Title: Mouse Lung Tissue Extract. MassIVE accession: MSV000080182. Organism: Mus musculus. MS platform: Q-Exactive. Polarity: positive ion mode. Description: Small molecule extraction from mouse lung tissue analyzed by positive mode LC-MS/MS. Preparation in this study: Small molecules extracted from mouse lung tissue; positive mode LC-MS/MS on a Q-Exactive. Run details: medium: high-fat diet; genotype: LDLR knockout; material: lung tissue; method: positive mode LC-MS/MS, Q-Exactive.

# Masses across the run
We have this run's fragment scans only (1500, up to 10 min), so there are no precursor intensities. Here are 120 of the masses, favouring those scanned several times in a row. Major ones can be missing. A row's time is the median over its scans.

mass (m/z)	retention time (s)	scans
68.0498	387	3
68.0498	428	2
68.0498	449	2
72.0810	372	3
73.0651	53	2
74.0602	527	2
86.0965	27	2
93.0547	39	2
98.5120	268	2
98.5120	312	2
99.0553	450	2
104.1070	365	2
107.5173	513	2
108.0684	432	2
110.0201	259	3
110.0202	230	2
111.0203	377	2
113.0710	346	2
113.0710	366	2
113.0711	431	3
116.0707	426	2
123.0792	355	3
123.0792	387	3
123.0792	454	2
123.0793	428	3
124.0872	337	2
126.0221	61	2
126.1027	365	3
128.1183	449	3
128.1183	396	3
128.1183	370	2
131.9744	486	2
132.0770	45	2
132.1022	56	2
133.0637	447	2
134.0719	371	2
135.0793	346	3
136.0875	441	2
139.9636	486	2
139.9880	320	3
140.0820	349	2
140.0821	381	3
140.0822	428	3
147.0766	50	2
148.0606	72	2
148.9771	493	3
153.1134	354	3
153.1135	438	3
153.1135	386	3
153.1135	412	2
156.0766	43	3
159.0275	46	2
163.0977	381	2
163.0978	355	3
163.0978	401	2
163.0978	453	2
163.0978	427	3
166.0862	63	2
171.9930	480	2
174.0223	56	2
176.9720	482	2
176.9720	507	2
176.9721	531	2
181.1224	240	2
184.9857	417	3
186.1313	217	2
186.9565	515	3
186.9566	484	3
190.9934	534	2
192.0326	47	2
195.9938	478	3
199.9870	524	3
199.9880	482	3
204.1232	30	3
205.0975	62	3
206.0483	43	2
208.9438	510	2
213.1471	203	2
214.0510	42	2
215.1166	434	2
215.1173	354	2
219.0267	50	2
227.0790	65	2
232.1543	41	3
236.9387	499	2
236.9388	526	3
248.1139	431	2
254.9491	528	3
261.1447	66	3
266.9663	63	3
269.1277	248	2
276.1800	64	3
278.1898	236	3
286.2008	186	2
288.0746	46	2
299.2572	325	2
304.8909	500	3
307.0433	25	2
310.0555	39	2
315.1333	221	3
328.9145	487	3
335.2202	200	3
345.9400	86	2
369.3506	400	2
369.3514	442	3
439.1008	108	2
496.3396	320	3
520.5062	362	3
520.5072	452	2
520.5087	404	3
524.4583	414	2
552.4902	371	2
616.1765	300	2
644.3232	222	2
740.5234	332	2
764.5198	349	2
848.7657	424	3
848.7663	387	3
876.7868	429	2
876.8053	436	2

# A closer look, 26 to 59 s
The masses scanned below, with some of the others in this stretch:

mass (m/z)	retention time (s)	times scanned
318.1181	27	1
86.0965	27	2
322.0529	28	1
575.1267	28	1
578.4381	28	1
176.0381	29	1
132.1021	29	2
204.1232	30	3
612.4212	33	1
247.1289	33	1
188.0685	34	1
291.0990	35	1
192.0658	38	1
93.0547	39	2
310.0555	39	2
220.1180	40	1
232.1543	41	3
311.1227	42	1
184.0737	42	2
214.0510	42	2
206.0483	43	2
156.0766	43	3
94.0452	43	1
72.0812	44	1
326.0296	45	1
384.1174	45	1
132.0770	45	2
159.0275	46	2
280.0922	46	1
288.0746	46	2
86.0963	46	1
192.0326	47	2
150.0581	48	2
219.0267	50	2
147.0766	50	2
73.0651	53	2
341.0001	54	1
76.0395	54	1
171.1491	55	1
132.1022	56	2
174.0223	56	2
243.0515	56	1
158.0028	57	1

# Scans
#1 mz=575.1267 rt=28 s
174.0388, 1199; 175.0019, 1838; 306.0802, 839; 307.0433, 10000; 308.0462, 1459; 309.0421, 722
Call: No formula scored well. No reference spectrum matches.

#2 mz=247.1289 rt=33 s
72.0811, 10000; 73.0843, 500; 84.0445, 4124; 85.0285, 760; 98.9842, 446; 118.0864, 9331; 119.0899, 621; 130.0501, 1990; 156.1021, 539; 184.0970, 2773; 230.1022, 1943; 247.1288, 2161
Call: [M+H]+ of C10H18N2O5; best candidate, uncertain: gamma-glutamylvaline, CC(C)C(NC(=O)CCC(N)C(=O)O)C(=O)O.
Peaks: 247.1288 = precursor; 230.1022 = C10H16NO5+ (loss of NH3); 184.0970 = C9H14NO3+ (loss of CH5NO2); 156.1021 = C8H14NO2+ (loss of C2H5NO3); 130.0501 = C5H8NO3+; 118.0864 = C5H12NO2+; 85.0285 = C4H5O2+; 84.0445 = C4H6NO+; 72.0811 = C4H10N+
Chance of each structure for C10H18N2O5 [M+H]+: gamma-glutamylvaline, CC(C)C(NC(=O)CCC(N)C(=O)O)C(=O)O (0.70); 2-amino-5-[[(1S)-1-carboxybutyl]amino]-5-oxopentanoic acid, CCCC(NC(=O)CCC(N)C(=O)O)C(=O)O (0.04); other (0.26)

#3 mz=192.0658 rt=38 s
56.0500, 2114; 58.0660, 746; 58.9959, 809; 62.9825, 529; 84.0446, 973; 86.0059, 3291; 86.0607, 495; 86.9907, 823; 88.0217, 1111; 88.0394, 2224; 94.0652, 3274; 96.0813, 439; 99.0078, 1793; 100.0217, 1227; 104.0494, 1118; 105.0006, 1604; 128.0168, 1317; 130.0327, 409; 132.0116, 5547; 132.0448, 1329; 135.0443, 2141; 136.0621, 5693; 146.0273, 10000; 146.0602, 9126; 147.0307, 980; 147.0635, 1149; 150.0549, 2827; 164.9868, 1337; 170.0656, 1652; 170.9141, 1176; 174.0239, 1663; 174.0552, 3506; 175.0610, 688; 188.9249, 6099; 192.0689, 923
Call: Composition C10H10NO3+; not identified further. Some main peaks are unassigned, so the spectrum may be mixed.

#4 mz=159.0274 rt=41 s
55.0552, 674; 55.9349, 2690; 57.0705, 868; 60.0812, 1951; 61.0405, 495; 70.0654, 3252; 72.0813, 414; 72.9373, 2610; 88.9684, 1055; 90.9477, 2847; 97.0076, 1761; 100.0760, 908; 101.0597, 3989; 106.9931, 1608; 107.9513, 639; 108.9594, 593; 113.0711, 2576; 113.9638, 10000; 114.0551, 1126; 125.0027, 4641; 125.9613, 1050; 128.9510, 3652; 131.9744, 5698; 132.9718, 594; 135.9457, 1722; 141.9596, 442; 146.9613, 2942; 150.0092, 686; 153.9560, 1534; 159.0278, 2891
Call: Likely inorganic or metal-containing ion. A better scan would help confirm this.

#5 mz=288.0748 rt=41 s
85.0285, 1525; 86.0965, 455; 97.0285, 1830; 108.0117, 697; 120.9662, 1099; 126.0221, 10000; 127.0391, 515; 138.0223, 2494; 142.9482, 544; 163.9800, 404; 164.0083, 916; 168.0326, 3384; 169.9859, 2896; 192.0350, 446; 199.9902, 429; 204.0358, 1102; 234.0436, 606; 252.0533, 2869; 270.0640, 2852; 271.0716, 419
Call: Likely formula C8H17NO8S ([M+H]+, ion C8H18NO8S+). A better scan would help confirm this.
Peaks: 270.0640 = C8H16NO7S+ (loss of H2O); 252.0533 = C8H14NO6S+ (loss of 2 H2O); 234.0436 = C8H12NO5S+ (loss of 3 H2O); 168.0326 = C4H10NO4S+; 138.0223 = C3H8NO3S+; 127.0391 = C6H7O3+; 126.0221 = C2H8NO3S+; 108.0117 = C2H6NO2S+; 97.0285 = C5H5O2+; 86.0965 = C5H12N+; 85.0285 = C4H5O2+
Chance of each structure for C8H17NO8S [M+H]+: O=C(CNCCS(=O)(=O)O)C(O)C(O)C(O)CO (0.21); O=CC(NCCS(=O)(=O)O)C(O)C(O)C(O)CO (in silico) (0.11); other (0.68)

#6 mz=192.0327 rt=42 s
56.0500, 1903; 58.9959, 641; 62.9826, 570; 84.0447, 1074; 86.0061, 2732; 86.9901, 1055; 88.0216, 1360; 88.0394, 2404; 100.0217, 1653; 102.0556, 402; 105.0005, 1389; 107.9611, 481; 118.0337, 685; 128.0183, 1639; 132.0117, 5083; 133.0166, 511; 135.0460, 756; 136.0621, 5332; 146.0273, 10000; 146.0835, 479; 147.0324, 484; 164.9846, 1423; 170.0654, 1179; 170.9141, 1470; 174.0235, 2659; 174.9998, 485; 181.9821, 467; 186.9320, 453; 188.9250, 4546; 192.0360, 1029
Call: [M+H]+ of C6H9NO4S; best candidate, uncertain: 2-(carboxymethyl)-1,3-thiazolidine-4-carboxylic acid, O=C(O)CC1NC(C(=O)O)CS1.
Peaks: 146.0273 = C5H8NO2S+ (loss of CH2O2); 132.0117 = C4H6NO2S+ (loss of C2H4O2); 105.0005 = C3H5O2S+ (loss of C3H5NO2); 102.0556 = C4H8NO2+ (loss of C2H2O2S); 100.0217 = C4H6NS+ (loss of C2H4O4); 88.0394 = C3H6NO2+; 88.0216 = C3H6NS+; 86.9901 = C3H3OS+; 86.0061 = C3H4NS+; 84.0447 = C4H6NO+; 58.9959 = C2H3S+; 56.0500 = C3H6N+
Chance of each structure for C6H9NO4S [M+H]+: 2-(carboxymethyl)-1,3-thiazolidine-4-carboxylic acid, O=C(O)CC1NC(C(=O)O)CS1 (0.56); other (0.44)

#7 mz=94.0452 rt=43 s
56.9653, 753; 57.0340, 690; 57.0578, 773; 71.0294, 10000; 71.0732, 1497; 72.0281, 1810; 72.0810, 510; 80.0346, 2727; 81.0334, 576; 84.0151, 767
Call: No formula scored well. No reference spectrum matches.

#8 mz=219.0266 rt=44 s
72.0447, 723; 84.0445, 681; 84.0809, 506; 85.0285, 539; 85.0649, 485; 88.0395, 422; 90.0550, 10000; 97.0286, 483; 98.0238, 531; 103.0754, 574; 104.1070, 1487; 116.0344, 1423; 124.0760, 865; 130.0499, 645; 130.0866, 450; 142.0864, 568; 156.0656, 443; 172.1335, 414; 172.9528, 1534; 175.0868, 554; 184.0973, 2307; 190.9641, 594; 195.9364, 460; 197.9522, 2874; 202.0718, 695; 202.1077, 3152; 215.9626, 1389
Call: By mass alone: 130.0499 C5H8NO3+, 116.0344 C4H6NO3+, 98.0238 C4H4NO2+, 90.0550 C3H8NO2+, 85.0285 C4H5O2+, 84.0445 C4H6NO+, 72.0447 C3H6NO+. No formula scored well. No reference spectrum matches.

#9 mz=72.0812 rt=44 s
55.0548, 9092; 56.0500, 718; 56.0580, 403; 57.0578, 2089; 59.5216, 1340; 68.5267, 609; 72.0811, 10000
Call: Tentative composition C4H10N+. Possibly formed in the source.
Peaks: 72.0811 = precursor; 56.0500 = C3H6N+ (loss of CH4); 55.0548 = C4H7+ (loss of NH3)

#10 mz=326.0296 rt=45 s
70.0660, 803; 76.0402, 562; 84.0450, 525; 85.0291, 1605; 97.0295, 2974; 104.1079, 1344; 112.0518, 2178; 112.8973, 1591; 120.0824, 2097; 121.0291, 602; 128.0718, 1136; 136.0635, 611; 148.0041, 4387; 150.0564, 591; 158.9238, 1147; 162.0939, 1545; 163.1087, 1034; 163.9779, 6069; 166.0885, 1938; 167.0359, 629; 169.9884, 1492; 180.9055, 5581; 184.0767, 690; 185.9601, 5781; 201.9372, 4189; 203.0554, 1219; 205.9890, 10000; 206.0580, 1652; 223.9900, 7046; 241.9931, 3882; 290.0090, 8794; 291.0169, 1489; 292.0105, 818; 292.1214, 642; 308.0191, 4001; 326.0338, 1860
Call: Appears at about the same time as scan 5, and the two masses fit one molecule, C8H17NO8S, as [M+H]+ there and [M+K]+ here. From this scan alone: Losses from the precursor: H2O to 308.0191, 2 H2O to 290.0090, C6H10O5 to 163.9779. By mass alone: 128.0718 C6H10NO2+, 104.1079 C5H14NO+, 97.0295 C5H5O2+, 85.0291 C4H5O2+, 84.0450 C4H6NO+, 76.0402 C2H6NO2+, 70.0660 C4H8N+. No formula scored well. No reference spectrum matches.

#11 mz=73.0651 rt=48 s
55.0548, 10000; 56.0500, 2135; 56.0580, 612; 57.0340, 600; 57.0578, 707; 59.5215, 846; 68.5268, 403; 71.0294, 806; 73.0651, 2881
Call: Likely formula C4H8O ([M+H]+, ion C4H9O+).
Peaks: 73.0651 = precursor; 57.0340 = C3H5O+ (loss of CH4); 55.0548 = C4H7+ (loss of H2O)
Chance of each structure for C4H8O [M+H]+: 2-methylpropanal, CC(C)C=O (0.39); Butanone, CCC(C)=O (0.11); other (0.50)

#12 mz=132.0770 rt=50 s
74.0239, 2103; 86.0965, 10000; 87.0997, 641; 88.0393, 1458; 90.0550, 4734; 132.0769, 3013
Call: Composition C4H10N3O2+; not identified further.

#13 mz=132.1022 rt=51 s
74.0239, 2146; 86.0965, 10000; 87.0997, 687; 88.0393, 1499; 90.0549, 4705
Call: Tentatively Leucine, CC(C)CC(N)C(=O)O or a related isomer (C6H13NO2, [M+H]+). Likely class: Carboxylic acids and derivatives.
Peaks: 90.0549 = C3H8NO2+ (loss of C3H6); 88.0393 = C3H6NO2+ (loss of C3H8); 86.0965 = C5H12N+ (loss of CH2O2); 74.0239 = C2H4NO2+ (loss of C4H10)

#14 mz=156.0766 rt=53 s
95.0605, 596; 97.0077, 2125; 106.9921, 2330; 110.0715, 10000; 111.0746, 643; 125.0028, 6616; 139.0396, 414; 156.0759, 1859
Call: Best structure, with high confidence: histidine, NC(Cc1c[nH]cn1)C(=O)O (C6H9N3O2, [M+H]+).

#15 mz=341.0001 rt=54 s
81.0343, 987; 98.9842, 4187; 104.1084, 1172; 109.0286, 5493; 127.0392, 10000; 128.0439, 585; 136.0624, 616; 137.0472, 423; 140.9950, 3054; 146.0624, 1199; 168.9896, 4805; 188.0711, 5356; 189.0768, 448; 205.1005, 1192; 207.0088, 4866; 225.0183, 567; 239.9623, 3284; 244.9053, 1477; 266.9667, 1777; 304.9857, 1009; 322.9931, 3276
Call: Likely formula C6H14O12P2 ([M+H]+, ion C6H15O12P2+).
Peaks: 322.9931 = C6H13O11P2+ (loss of H2O); 266.9667 = C3H9O10P2+ (loss of C3H6O2); 168.9896 = C3H6O6P+; 140.9950 = C2H6O5P+; 127.0392 = C6H7O3+; 109.0286 = C6H5O2+; 98.9842 = H4O4P+; 81.0343 = C5H5O+
Chance of each structure for C6H14O12P2 [M+H]+: 1,6-di-O-phosphono-fructose, O=C(COP(=O)(O)O)C(O)C(O)C(O)COP(=O)(O)O (0.27); O=C(C(CO)OP(=O)(O)O)C(O)C(O)COP(=O)(O)O (0.14); Fosfructose, O=P(O)(O)OCC1OC(O)(COP(=O)(O)O)C(O)C1O (0.13); O=C(CO)C(OP(=O)(O)O)C(O)C(O)COP(=O)(O)O (0.10); O=CC(O)(COP(=O)(O)O)C(O)C(O)COP(=O)(O)O (0.09); other (0.27)

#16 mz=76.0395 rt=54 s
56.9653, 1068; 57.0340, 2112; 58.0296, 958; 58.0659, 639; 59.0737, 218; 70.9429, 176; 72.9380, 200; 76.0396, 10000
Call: Composition C2H6NO2+; not identified further.

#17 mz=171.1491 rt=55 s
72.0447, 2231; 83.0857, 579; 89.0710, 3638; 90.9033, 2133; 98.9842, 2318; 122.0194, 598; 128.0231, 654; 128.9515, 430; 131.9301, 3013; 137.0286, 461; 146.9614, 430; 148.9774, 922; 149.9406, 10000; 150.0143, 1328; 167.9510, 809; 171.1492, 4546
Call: Tentative composition C9H19N2O+. Some main peaks are unassigned, so the spectrum may be mixed.

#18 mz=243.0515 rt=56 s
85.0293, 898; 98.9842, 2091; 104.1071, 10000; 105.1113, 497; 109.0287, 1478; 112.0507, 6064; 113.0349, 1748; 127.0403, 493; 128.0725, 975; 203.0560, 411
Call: By mass alone: 85.0293 C4H5O2+. No formula scored well. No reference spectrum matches.

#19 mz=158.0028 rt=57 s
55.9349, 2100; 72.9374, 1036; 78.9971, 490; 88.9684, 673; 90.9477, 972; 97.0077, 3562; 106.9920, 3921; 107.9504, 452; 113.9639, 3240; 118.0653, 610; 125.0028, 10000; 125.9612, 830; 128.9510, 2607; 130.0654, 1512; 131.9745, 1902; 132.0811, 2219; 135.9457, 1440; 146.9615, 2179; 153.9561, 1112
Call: No formula scored well. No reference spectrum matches.

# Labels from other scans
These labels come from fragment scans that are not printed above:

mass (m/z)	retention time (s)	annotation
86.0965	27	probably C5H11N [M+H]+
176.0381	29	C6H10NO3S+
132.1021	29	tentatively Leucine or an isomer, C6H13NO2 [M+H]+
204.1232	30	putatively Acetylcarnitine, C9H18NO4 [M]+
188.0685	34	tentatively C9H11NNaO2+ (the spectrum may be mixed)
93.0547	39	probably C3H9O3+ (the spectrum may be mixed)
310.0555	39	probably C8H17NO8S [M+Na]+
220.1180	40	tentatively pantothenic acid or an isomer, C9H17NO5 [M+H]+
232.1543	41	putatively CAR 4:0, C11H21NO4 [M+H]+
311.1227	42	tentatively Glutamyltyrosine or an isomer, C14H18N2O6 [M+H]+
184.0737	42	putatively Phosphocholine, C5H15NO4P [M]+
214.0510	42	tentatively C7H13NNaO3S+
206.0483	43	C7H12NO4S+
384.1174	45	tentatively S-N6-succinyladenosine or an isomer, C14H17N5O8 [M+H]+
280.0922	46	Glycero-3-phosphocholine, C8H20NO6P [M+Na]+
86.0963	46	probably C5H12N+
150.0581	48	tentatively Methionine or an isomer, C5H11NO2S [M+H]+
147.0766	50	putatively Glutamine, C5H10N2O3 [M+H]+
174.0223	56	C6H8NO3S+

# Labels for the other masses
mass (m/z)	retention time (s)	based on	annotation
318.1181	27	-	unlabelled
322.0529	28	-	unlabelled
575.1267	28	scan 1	unlabelled
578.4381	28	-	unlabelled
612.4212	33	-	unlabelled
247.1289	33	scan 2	tentatively gamma-glutamylvaline, C10H18N2O5 [M+H]+
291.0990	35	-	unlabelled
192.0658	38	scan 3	probably C10H10NO3+ (the spectrum may be mixed)
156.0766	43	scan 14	likely histidine, C6H9N3O2 [M+H]+
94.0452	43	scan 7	unlabelled
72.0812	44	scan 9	tentatively C4H10N+
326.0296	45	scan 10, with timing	probably [M+K]+ of the molecule that gives 288.0746 (C8H17NO8S)
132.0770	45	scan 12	probably C4H10N3O2+
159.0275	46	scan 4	probably an inorganic or metal-containing ion
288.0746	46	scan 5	probably C8H17NO8S [M+H]+
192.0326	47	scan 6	tentatively 2-(carboxymethyl)-1,3-thiazolidine-4-carboxylic acid, C6H9NO4S [M+H]+
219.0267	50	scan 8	unlabelled
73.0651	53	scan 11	probably C4H8O [M+H]+
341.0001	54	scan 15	probably C6H14O12P2 [M+H]+
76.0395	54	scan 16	probably C2H6NO2+
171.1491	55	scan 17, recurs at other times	tentatively C9H19N2O+ (the spectrum may be mixed) (perhaps background, or a peak's tail)
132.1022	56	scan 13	tentatively Leucine or an isomer, C6H13NO2 [M+H]+
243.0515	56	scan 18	unlabelled
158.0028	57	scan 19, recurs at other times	unlabelled (perhaps background, or a peak's tail)

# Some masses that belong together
- At 46 s, 2 masses probably come from one molecule, C8H17NO8S: 288.0746 [M+H]+ and 326.0296 [M+K]+.